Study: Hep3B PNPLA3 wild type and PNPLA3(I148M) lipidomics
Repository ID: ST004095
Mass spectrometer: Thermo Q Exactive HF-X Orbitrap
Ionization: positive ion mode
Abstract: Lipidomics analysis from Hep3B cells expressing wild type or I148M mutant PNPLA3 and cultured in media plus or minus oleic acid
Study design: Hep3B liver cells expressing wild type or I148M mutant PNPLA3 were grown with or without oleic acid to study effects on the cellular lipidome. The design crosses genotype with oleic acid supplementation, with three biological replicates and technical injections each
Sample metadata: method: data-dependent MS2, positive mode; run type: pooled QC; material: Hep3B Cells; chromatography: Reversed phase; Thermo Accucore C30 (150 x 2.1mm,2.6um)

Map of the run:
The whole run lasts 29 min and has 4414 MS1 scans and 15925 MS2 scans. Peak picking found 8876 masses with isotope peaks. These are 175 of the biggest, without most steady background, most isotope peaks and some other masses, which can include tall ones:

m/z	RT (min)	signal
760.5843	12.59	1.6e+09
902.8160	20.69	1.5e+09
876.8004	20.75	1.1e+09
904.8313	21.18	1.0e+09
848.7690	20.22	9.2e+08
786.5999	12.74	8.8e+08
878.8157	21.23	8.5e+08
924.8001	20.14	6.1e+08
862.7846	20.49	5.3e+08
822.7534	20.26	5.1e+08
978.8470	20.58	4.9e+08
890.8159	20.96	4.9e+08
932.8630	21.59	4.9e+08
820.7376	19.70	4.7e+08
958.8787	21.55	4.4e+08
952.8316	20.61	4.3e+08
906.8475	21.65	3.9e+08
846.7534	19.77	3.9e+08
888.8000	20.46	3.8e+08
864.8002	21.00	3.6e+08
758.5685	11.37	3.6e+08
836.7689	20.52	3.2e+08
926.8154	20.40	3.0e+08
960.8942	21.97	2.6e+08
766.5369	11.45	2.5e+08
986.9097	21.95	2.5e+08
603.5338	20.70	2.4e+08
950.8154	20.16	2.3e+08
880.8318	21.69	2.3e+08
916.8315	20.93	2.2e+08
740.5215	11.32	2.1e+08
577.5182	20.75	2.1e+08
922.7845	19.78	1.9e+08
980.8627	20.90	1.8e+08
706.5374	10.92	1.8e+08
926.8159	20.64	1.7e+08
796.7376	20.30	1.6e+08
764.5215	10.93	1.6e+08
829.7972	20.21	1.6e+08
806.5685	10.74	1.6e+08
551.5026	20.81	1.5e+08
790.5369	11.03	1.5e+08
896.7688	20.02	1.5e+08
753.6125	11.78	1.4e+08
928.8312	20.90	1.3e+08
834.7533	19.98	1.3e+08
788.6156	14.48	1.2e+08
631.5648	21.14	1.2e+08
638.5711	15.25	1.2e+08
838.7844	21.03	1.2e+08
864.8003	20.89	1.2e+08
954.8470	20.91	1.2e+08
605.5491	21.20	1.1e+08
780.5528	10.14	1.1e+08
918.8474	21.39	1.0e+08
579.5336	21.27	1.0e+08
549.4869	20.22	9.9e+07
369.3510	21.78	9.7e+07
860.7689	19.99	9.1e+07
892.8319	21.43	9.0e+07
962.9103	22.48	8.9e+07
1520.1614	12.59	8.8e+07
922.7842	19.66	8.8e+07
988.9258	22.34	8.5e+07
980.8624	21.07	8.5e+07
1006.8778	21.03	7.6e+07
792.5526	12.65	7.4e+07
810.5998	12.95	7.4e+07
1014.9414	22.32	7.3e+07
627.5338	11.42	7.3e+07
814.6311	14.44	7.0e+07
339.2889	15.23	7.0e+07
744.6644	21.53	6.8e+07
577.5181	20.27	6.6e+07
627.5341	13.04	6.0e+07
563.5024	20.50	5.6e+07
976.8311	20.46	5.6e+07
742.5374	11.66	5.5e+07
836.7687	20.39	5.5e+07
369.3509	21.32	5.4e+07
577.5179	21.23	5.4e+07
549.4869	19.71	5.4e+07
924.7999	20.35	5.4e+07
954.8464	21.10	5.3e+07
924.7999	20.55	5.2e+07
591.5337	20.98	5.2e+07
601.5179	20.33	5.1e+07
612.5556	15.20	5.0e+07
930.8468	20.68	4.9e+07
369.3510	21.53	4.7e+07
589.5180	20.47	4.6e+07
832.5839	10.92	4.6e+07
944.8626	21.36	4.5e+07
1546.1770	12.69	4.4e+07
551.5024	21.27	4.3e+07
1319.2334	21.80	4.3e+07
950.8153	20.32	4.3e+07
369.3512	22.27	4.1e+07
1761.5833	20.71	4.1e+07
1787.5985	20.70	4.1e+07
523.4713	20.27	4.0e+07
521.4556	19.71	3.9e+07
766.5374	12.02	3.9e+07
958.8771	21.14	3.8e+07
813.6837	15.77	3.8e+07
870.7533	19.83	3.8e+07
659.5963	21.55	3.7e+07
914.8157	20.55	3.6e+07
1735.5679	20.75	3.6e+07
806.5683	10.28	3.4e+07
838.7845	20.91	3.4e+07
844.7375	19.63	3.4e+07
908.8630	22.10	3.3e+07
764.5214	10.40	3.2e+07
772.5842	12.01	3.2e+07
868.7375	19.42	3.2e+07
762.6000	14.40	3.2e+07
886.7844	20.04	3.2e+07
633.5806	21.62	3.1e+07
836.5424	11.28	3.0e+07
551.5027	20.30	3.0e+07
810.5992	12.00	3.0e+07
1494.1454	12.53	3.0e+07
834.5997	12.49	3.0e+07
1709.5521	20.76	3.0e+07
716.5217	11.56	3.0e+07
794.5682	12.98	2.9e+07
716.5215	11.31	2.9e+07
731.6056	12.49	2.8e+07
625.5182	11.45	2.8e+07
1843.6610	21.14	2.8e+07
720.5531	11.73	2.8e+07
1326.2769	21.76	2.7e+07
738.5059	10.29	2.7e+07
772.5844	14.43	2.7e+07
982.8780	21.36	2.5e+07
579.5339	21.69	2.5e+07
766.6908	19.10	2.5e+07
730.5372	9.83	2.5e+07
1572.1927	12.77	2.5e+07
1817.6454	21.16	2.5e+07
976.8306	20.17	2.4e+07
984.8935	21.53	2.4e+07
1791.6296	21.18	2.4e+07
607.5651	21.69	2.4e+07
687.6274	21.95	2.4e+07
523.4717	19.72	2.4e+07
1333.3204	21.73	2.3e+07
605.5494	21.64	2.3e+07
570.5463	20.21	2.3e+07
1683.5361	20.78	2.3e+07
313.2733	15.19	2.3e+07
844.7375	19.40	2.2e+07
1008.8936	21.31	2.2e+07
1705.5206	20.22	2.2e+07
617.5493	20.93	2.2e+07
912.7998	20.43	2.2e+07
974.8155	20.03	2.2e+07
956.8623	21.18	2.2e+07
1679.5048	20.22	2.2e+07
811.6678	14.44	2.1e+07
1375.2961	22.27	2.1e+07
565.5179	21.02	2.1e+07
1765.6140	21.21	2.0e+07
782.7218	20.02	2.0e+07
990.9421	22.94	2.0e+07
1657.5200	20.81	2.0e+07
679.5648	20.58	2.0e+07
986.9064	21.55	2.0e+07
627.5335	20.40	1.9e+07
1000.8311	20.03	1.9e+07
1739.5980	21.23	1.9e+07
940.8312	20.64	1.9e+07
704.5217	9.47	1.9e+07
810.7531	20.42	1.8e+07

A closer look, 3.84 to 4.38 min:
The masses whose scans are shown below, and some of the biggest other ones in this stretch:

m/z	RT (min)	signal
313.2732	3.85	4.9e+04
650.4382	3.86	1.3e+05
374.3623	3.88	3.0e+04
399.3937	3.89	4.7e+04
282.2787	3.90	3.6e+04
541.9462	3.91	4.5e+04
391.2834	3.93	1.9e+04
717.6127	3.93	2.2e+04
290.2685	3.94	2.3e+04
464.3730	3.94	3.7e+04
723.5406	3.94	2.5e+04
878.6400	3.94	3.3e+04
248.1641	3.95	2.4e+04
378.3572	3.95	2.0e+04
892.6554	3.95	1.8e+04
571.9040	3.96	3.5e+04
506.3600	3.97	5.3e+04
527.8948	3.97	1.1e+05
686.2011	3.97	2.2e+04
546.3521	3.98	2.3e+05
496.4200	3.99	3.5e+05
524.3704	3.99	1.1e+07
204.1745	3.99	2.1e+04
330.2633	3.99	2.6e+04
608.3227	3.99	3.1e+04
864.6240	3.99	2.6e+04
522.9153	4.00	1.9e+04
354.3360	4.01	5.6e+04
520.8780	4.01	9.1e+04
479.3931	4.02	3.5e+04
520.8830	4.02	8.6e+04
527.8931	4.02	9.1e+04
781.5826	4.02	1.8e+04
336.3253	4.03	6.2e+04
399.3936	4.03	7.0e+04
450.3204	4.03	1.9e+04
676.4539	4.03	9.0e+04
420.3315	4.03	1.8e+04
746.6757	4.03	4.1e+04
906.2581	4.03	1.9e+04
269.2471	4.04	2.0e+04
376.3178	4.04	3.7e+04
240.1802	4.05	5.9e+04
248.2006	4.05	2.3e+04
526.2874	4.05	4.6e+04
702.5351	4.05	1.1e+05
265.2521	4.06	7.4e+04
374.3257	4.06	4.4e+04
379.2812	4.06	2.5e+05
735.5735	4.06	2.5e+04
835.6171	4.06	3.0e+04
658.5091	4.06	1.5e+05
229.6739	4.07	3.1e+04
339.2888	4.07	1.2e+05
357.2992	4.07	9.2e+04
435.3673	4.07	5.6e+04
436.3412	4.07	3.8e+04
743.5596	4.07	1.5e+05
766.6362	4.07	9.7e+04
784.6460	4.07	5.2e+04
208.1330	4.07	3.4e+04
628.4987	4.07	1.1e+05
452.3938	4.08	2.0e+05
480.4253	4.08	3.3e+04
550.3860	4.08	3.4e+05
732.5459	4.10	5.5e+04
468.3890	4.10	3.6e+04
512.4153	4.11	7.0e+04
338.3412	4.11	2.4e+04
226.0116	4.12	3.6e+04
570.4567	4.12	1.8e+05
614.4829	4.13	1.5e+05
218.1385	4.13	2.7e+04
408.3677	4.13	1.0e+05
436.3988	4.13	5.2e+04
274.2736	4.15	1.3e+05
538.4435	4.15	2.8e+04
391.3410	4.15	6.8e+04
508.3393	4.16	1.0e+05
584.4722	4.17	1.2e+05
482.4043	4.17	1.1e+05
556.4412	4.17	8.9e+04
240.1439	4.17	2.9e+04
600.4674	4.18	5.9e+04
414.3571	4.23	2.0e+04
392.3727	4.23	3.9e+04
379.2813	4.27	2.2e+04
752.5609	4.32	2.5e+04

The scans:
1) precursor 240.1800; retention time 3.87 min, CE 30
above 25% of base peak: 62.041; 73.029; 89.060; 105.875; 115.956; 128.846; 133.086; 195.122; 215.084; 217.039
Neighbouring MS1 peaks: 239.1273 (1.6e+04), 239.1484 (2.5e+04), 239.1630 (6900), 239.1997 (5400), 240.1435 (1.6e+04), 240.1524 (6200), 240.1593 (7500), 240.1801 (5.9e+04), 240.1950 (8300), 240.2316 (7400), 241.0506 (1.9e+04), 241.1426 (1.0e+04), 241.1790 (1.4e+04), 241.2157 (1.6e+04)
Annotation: Best ion formula, uncertain: C10H26NO5+. The call may need more than this one scan.

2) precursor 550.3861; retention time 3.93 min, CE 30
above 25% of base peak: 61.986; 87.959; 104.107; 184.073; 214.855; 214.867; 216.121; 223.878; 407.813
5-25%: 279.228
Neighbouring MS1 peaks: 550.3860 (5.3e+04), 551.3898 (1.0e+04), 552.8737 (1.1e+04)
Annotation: [M+H]+ of LPC 20:1, C28H56NO7P (rule-based lipid annotation).
Annotated peaks:
m/z 104.107 C5H14NO+
m/z 184.073 C5H15NO4P+

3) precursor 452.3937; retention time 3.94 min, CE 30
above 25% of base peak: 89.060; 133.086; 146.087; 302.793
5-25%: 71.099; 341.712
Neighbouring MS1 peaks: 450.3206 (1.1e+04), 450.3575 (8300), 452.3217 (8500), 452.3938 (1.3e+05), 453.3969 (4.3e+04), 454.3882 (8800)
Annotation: Not annotated.

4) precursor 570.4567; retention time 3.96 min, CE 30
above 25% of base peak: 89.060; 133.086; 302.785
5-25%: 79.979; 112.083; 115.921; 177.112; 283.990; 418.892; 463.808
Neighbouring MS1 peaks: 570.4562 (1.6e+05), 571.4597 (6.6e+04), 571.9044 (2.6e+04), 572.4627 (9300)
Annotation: Best ion formula, uncertain: C29H64NO9+. The call may need more than this one scan.
Annotated peaks:
m/z 89.060 C4H9O2+
m/z 133.086 C6H13O3+
m/z 177.112 C8H17O4+

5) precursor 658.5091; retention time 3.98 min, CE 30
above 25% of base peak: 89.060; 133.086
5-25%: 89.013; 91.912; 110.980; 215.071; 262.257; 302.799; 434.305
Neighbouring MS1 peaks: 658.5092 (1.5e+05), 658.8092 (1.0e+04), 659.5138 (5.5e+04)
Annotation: Best ion formula, uncertain: C33H72NO11+.
Possible structures for C33H68O11 [M+NH4]+ (probability):
C13-Alcohol-10-ethoxylate, CCCCCCCCCCCCCOCCOCCOCCOCCOCCOCCOCCOCCOCCOCCO, p=0.16
none of these, p=0.84
Annotated peaks:
m/z 89.060 C4H9O2+
m/z 133.086 C6H13O3+
m/z 215.071 C13H11O3+

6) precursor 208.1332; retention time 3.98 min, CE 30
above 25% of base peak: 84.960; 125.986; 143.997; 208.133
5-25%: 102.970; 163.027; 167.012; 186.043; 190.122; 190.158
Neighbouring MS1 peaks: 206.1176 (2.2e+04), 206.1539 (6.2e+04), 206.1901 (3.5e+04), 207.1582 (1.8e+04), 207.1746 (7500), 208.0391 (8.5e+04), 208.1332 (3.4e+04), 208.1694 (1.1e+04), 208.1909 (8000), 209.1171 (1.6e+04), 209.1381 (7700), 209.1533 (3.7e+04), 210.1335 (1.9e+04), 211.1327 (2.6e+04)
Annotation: Best ion formula, uncertain: C12H18NO2+. The call may need more than this one scan. Some main peaks are unassigned, so the spectrum may be mixed. The spectrum may be mixed.

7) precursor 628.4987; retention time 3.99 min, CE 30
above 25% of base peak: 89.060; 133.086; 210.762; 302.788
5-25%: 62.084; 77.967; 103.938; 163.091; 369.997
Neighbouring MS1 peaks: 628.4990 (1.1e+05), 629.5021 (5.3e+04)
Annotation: Best ion formula, uncertain: C32H70NO10+. Some main peaks are unassigned, so the spectrum may be mixed.

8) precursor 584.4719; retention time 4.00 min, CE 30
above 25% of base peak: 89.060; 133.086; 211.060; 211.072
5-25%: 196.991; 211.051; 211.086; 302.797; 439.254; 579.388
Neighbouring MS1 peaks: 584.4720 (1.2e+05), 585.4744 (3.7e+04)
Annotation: Unknown.

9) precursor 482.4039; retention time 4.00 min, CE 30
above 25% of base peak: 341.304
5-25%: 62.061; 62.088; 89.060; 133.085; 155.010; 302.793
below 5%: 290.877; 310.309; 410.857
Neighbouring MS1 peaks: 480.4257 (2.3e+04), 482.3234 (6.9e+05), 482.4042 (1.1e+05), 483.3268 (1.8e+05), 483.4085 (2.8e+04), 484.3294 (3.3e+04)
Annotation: Unknown. The spectrum may be mixed.

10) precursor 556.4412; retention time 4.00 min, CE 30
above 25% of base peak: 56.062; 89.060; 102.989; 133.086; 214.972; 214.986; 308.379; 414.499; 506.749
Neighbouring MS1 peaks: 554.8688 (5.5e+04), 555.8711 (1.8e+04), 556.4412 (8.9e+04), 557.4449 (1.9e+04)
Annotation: Best ion formula, uncertain: C28H62NO9+.

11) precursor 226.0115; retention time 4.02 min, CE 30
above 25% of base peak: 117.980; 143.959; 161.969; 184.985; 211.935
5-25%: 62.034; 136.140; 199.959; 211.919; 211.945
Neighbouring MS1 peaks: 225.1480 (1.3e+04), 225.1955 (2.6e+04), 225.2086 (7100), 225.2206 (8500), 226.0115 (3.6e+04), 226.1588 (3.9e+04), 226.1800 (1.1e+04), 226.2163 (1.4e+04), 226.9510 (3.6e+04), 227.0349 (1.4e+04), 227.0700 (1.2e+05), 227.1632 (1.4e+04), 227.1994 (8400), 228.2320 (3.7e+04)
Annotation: Reads as inorganic or metal-containing ion. The spectrum may be mixed.

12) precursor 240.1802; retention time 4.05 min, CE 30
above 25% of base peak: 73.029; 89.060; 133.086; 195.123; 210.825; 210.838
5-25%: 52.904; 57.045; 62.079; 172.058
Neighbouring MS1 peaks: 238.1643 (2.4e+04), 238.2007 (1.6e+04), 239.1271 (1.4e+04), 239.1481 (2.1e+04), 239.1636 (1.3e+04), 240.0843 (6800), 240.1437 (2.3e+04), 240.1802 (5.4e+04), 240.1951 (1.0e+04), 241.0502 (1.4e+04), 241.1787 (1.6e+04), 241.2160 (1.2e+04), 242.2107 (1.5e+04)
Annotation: Best ion formula, uncertain: C10H26NO5+. The call may need more than this one scan. Some main peaks are unassigned, so the spectrum may be mixed.

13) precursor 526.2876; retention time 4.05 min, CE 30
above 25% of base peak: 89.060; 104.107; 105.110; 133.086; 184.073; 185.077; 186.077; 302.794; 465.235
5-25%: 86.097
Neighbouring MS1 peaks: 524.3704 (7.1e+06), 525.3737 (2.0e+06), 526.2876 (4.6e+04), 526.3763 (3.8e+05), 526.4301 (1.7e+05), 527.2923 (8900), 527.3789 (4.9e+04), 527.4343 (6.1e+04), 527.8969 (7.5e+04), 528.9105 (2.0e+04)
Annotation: No annotation. The spectrum may be mixed.

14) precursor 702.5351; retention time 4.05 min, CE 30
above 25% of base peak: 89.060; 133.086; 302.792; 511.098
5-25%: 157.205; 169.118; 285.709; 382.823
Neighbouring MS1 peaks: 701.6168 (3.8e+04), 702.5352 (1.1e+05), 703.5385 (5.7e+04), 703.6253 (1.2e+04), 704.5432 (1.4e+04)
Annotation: Best ion formula, uncertain: C35H76NO12+. Some main peaks are unassigned, so the spectrum may be mixed.

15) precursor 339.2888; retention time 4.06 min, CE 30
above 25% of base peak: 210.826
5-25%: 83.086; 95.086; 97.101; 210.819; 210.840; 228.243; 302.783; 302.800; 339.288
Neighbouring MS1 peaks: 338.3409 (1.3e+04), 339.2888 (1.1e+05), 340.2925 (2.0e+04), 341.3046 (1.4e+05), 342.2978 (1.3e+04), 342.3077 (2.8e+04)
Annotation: Unassigned.

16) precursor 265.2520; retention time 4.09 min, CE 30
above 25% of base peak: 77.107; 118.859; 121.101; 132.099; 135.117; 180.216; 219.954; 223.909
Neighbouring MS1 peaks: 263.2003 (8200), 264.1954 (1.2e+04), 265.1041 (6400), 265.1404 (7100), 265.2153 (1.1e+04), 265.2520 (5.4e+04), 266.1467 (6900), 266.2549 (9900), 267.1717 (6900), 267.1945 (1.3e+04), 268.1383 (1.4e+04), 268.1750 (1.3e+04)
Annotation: Best ion formula, uncertain: C18H33O+. Some main peaks are unassigned, so the spectrum may be mixed.

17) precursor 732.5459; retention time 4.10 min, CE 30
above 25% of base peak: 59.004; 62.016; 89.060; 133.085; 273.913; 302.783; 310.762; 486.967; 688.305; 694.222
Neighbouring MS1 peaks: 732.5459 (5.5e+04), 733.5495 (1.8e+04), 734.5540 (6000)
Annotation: Likely formula C36H74O13 ([M+NH4]+, ion C36H78NO13+). Some main peaks are unassigned, so the spectrum may be mixed.

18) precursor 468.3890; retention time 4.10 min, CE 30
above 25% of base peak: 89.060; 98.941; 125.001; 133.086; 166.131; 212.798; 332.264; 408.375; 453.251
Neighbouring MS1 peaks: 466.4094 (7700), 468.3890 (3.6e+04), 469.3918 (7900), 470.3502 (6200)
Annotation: Best ion formula, uncertain: C24H54NO7+. Some main peaks are unassigned, so the spectrum may be mixed.

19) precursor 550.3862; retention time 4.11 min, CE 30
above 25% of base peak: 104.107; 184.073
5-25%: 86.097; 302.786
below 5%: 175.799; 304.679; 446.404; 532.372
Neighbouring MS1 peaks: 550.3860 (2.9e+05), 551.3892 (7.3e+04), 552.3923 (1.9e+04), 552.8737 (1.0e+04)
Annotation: LPC 20:1, C28H56NO7P, [M+H]+; lysophosphatidylcholine by its class-specific fragments.
Annotated peaks:
m/z 86.097 C5H12N+
m/z 104.107 C5H14NO+
m/z 184.073 C5H15NO4P+

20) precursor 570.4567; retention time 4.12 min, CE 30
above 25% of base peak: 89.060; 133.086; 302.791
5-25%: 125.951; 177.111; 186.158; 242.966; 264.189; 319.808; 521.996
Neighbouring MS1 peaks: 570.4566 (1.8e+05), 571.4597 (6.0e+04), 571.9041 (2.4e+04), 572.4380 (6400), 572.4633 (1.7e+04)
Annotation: Best ion formula, uncertain: C29H64NO9+. The call may need more than this one scan.

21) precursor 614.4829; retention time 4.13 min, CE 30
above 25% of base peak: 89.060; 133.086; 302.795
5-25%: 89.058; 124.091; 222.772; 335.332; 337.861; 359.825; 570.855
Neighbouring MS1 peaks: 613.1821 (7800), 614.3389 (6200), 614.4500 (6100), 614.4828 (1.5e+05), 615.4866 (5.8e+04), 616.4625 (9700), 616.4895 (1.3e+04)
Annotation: Best ion formula, uncertain: C31H68NO10+.
Possible structures for C31H64O10 [M+NH4]+ (probability):
CCCCCCCCCCCCCOCCOCCOCCOCCOCCOCCOCCOCCOCCO, p=0.16
none of these, p=0.84
Annotated peaks:
m/z 89.060 C4H9O2+
m/z 133.086 C6H13O3+
m/z 335.332 C23H43O+

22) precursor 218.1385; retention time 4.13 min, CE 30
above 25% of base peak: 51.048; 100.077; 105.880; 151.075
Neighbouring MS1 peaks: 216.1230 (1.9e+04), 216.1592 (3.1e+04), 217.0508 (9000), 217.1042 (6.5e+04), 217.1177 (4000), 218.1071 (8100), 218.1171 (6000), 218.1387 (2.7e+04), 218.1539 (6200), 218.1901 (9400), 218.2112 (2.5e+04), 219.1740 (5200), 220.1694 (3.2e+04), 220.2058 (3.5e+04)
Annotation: Best ion formula, uncertain: C10H20NO4+. The spectrum may be mixed.
Annotated peaks:
m/z 100.077 C5H10NO+
m/z 151.075 C9H11O2+

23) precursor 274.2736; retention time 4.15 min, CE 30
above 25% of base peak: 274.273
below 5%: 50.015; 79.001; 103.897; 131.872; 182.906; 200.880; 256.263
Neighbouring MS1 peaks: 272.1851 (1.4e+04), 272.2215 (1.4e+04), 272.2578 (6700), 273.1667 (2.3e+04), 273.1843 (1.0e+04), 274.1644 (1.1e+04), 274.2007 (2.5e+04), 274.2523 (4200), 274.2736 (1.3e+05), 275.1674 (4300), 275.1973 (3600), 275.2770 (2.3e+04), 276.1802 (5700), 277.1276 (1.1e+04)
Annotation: Best ion formula, uncertain: C16H36NO2+.

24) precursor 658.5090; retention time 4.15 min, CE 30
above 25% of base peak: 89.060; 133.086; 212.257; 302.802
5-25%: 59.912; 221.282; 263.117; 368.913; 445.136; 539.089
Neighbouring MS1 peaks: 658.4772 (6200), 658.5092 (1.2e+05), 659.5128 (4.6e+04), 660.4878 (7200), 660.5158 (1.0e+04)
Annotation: Best ion formula, uncertain: C33H72NO11+. Some main peaks are unassigned, so the spectrum may be mixed.

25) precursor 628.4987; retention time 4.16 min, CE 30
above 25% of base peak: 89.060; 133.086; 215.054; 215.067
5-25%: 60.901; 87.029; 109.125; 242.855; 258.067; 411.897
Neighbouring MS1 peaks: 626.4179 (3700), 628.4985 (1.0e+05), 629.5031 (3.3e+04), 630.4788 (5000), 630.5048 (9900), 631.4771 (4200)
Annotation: Best ion formula, uncertain: C32H70NO10+.

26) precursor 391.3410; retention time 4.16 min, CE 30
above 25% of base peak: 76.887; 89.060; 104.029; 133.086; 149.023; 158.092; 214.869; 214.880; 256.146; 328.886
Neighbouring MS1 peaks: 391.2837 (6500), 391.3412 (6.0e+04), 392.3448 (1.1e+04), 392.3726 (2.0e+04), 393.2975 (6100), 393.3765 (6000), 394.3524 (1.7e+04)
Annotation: Best ion formula, uncertain: C22H47O5+. The call may need more than this one scan. Some main peaks are unassigned, so the spectrum may be mixed.

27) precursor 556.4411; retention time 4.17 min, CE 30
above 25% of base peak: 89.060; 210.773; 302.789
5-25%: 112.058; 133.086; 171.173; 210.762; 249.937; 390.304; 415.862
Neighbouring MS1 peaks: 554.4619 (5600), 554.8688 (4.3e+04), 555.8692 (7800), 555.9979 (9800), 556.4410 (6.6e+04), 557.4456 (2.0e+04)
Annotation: Best ion formula, uncertain: C28H62NO9+. Some main peaks are unassigned, so the spectrum may be mixed.

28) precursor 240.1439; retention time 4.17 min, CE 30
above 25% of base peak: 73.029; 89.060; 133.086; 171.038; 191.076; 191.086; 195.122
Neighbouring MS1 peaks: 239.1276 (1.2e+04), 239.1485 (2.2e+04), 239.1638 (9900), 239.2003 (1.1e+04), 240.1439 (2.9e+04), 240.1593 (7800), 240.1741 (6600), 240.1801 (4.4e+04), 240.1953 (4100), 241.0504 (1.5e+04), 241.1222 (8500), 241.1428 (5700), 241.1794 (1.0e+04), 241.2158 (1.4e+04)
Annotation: [M+NH4]+ of C9H18O6; a weak lead is 2-[2-[2-(2-hydroxyethoxy)ethoxy]ethoxy]ethyl formate, O=COCCOCCOCCOCCO or something close to it. Likely class: Carboxylic acids and derivatives. The spectrum may be mixed.
Possible structures for C9H18O6 [M+NH4]+ (probability):
2-[2-[2-(2-hydroxyethoxy)ethoxy]ethoxy]ethyl formate, O=COCCOCCOCCOCCO, p=0.42
none of these, p=0.58
Annotated peaks:
m/z 73.029 C3H5O2+
m/z 89.060 C4H9O2+
m/z 133.086 C6H13O3+
m/z 195.122 C8H19O5+ (CH3NO lost)

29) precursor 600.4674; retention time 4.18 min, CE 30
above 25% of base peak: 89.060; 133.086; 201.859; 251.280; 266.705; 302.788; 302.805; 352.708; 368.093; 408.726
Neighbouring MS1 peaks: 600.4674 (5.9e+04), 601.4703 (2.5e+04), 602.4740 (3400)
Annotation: Ion formula C30H66NO10+; adduct and structure open. Some main peaks are unassigned, so the spectrum may be mixed.

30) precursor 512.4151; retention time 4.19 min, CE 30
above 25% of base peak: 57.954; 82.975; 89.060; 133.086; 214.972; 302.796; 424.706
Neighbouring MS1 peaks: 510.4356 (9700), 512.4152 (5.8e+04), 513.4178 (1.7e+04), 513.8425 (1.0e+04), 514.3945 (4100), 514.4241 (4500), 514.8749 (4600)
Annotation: Best ion formula, uncertain: C26H58NO8+.

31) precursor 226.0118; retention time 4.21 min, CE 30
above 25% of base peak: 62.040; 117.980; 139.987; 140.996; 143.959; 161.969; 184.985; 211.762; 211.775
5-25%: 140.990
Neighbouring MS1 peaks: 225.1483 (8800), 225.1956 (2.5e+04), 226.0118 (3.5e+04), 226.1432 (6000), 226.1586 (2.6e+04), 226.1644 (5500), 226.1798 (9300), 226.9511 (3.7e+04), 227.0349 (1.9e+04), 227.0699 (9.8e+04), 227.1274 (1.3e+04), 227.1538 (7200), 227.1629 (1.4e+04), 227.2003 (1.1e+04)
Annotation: Reads as inorganic or metal-containing ion. The spectrum may be mixed.

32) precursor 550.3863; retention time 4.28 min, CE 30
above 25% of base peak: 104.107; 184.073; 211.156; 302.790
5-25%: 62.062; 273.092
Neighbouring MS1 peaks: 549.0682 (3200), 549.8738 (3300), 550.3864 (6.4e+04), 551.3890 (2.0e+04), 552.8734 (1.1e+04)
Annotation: Fragments are those of a lysophosphatidylcholine. Mass fits LPC 20:1, C28H56NO7P, as [M+H]+.
Annotated peaks:
m/z 104.107 C5H14NO+
m/z 184.073 C5H15NO4P+

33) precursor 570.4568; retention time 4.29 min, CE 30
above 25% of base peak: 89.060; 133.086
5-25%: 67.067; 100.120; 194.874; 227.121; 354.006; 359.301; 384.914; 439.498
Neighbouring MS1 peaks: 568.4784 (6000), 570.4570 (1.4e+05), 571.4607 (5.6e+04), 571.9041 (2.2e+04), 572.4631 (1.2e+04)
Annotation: Not annotated.

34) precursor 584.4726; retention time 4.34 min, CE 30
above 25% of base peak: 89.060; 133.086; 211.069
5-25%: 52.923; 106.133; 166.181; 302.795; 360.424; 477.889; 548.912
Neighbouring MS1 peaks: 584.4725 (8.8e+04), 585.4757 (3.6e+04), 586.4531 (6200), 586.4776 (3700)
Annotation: Best ion formula, uncertain: C30H66NO9+.
Annotated peaks:
m/z 89.060 C4H9O2+
m/z 133.086 C6H13O3+

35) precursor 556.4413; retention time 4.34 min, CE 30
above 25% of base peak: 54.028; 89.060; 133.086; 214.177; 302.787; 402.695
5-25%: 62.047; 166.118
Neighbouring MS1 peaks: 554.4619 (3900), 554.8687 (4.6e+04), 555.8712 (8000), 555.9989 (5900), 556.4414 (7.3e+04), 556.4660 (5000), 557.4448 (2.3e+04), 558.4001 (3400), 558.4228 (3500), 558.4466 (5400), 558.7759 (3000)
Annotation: Best ion formula, uncertain: C28H62NO9+. Some main peaks are unassigned, so the spectrum may be mixed.

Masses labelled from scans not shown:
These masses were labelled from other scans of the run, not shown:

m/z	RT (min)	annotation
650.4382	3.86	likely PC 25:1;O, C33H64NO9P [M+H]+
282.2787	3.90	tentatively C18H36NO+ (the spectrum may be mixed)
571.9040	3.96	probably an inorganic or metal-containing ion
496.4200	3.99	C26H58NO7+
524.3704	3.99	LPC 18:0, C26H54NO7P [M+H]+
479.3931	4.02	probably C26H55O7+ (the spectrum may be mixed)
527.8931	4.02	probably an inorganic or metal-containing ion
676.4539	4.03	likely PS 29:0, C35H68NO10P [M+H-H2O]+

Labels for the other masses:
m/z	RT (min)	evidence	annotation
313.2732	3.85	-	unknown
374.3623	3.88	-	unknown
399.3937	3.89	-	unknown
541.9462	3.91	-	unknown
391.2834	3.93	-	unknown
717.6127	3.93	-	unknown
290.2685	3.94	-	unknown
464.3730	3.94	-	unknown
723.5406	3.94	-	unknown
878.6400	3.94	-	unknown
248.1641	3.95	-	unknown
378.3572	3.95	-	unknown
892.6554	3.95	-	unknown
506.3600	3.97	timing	probably [M+H-H2O]+ of the molecule that gives 524.3704 (LPC 18:0)
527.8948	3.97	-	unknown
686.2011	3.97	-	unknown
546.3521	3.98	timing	probably [M+Na]+ of the molecule that gives 524.3704 (LPC 18:0)
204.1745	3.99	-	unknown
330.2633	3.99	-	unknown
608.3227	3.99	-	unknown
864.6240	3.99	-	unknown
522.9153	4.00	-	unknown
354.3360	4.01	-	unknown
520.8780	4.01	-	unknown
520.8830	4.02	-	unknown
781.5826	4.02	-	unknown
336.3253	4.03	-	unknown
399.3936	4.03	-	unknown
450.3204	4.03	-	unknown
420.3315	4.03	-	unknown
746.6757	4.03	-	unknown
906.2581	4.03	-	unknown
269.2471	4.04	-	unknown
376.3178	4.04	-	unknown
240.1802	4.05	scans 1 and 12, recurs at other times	tentatively C10H26NO5+ (perhaps background, or a peak's tail)
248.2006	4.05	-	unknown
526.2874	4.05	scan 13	unknown
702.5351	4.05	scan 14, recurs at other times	tentatively C35H76NO12+ (the spectrum may be mixed) (perhaps background, or a peak's tail)
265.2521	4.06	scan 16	tentatively C18H33O+ (the spectrum may be mixed)
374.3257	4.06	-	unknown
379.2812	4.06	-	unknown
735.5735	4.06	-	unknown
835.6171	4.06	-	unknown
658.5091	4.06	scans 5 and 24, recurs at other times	tentatively C33H72NO11+ (perhaps background, or a peak's tail)
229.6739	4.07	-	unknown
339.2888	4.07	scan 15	unknown
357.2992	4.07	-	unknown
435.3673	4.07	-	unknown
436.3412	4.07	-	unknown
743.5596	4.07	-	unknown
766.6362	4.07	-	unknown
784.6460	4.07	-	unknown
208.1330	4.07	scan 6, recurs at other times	tentatively C12H18NO2+ (the spectrum may be mixed) (perhaps background, or a peak's tail)
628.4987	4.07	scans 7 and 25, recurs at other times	tentatively C32H70NO10+ (the spectrum may be mixed) (perhaps background, or a peak's tail)
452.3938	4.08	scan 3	unknown
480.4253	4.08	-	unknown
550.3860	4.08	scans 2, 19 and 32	LPC 20:1, C28H56NO7P [M+H]+
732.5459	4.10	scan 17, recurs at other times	probably C36H74O13 [M+NH4]+ (the spectrum may be mixed) (perhaps background, or a peak's tail)
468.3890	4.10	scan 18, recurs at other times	tentatively C24H54NO7+ (the spectrum may be mixed) (perhaps background, or a peak's tail)
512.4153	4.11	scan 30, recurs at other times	tentatively C26H58NO8+ (perhaps background, or a peak's tail)
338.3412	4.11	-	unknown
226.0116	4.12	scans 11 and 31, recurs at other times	probably an inorganic or metal-containing ion (perhaps background, or a peak's tail)
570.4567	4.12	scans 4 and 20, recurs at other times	tentatively C29H64NO9+ (perhaps background, or a peak's tail)
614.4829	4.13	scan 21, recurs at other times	tentatively C31H68NO10+ (perhaps background, or a peak's tail)
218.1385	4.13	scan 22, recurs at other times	tentatively C10H20NO4+ (the spectrum may be mixed) (perhaps background, or a peak's tail)
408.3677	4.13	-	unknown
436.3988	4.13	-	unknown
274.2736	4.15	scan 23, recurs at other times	tentatively C16H36NO2+ (perhaps background, or a peak's tail)
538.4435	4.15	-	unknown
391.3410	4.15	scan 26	tentatively C22H47O5+ (the spectrum may be mixed)
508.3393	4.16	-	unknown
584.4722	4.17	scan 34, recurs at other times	tentatively C30H66NO9+ (perhaps background, or a peak's tail)
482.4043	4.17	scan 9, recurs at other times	unknown (perhaps background, or a peak's tail)
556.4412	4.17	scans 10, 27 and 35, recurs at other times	tentatively C28H62NO9+ (perhaps background, or a peak's tail)
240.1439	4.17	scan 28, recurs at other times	tentatively 2-[2-[2-(2-hydroxyethoxy)ethoxy]ethoxy]ethyl formate or an isomer, C9H18O6 [M+NH4]+ (the spectrum may be mixed), usually a lab contaminant (perhaps background, or a peak's tail)
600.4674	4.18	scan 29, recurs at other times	probably C30H66NO10+ (the spectrum may be mixed) (perhaps background, or a peak's tail)
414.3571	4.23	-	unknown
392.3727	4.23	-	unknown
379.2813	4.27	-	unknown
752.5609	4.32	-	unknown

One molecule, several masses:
- At 3.99 min, 3 masses probably come from one molecule, LPC 18:0 (C26H54NO7P): 524.3704 [M+H]+, 546.3521 [M+Na]+ and 506.3600 [M+H-H2O]+.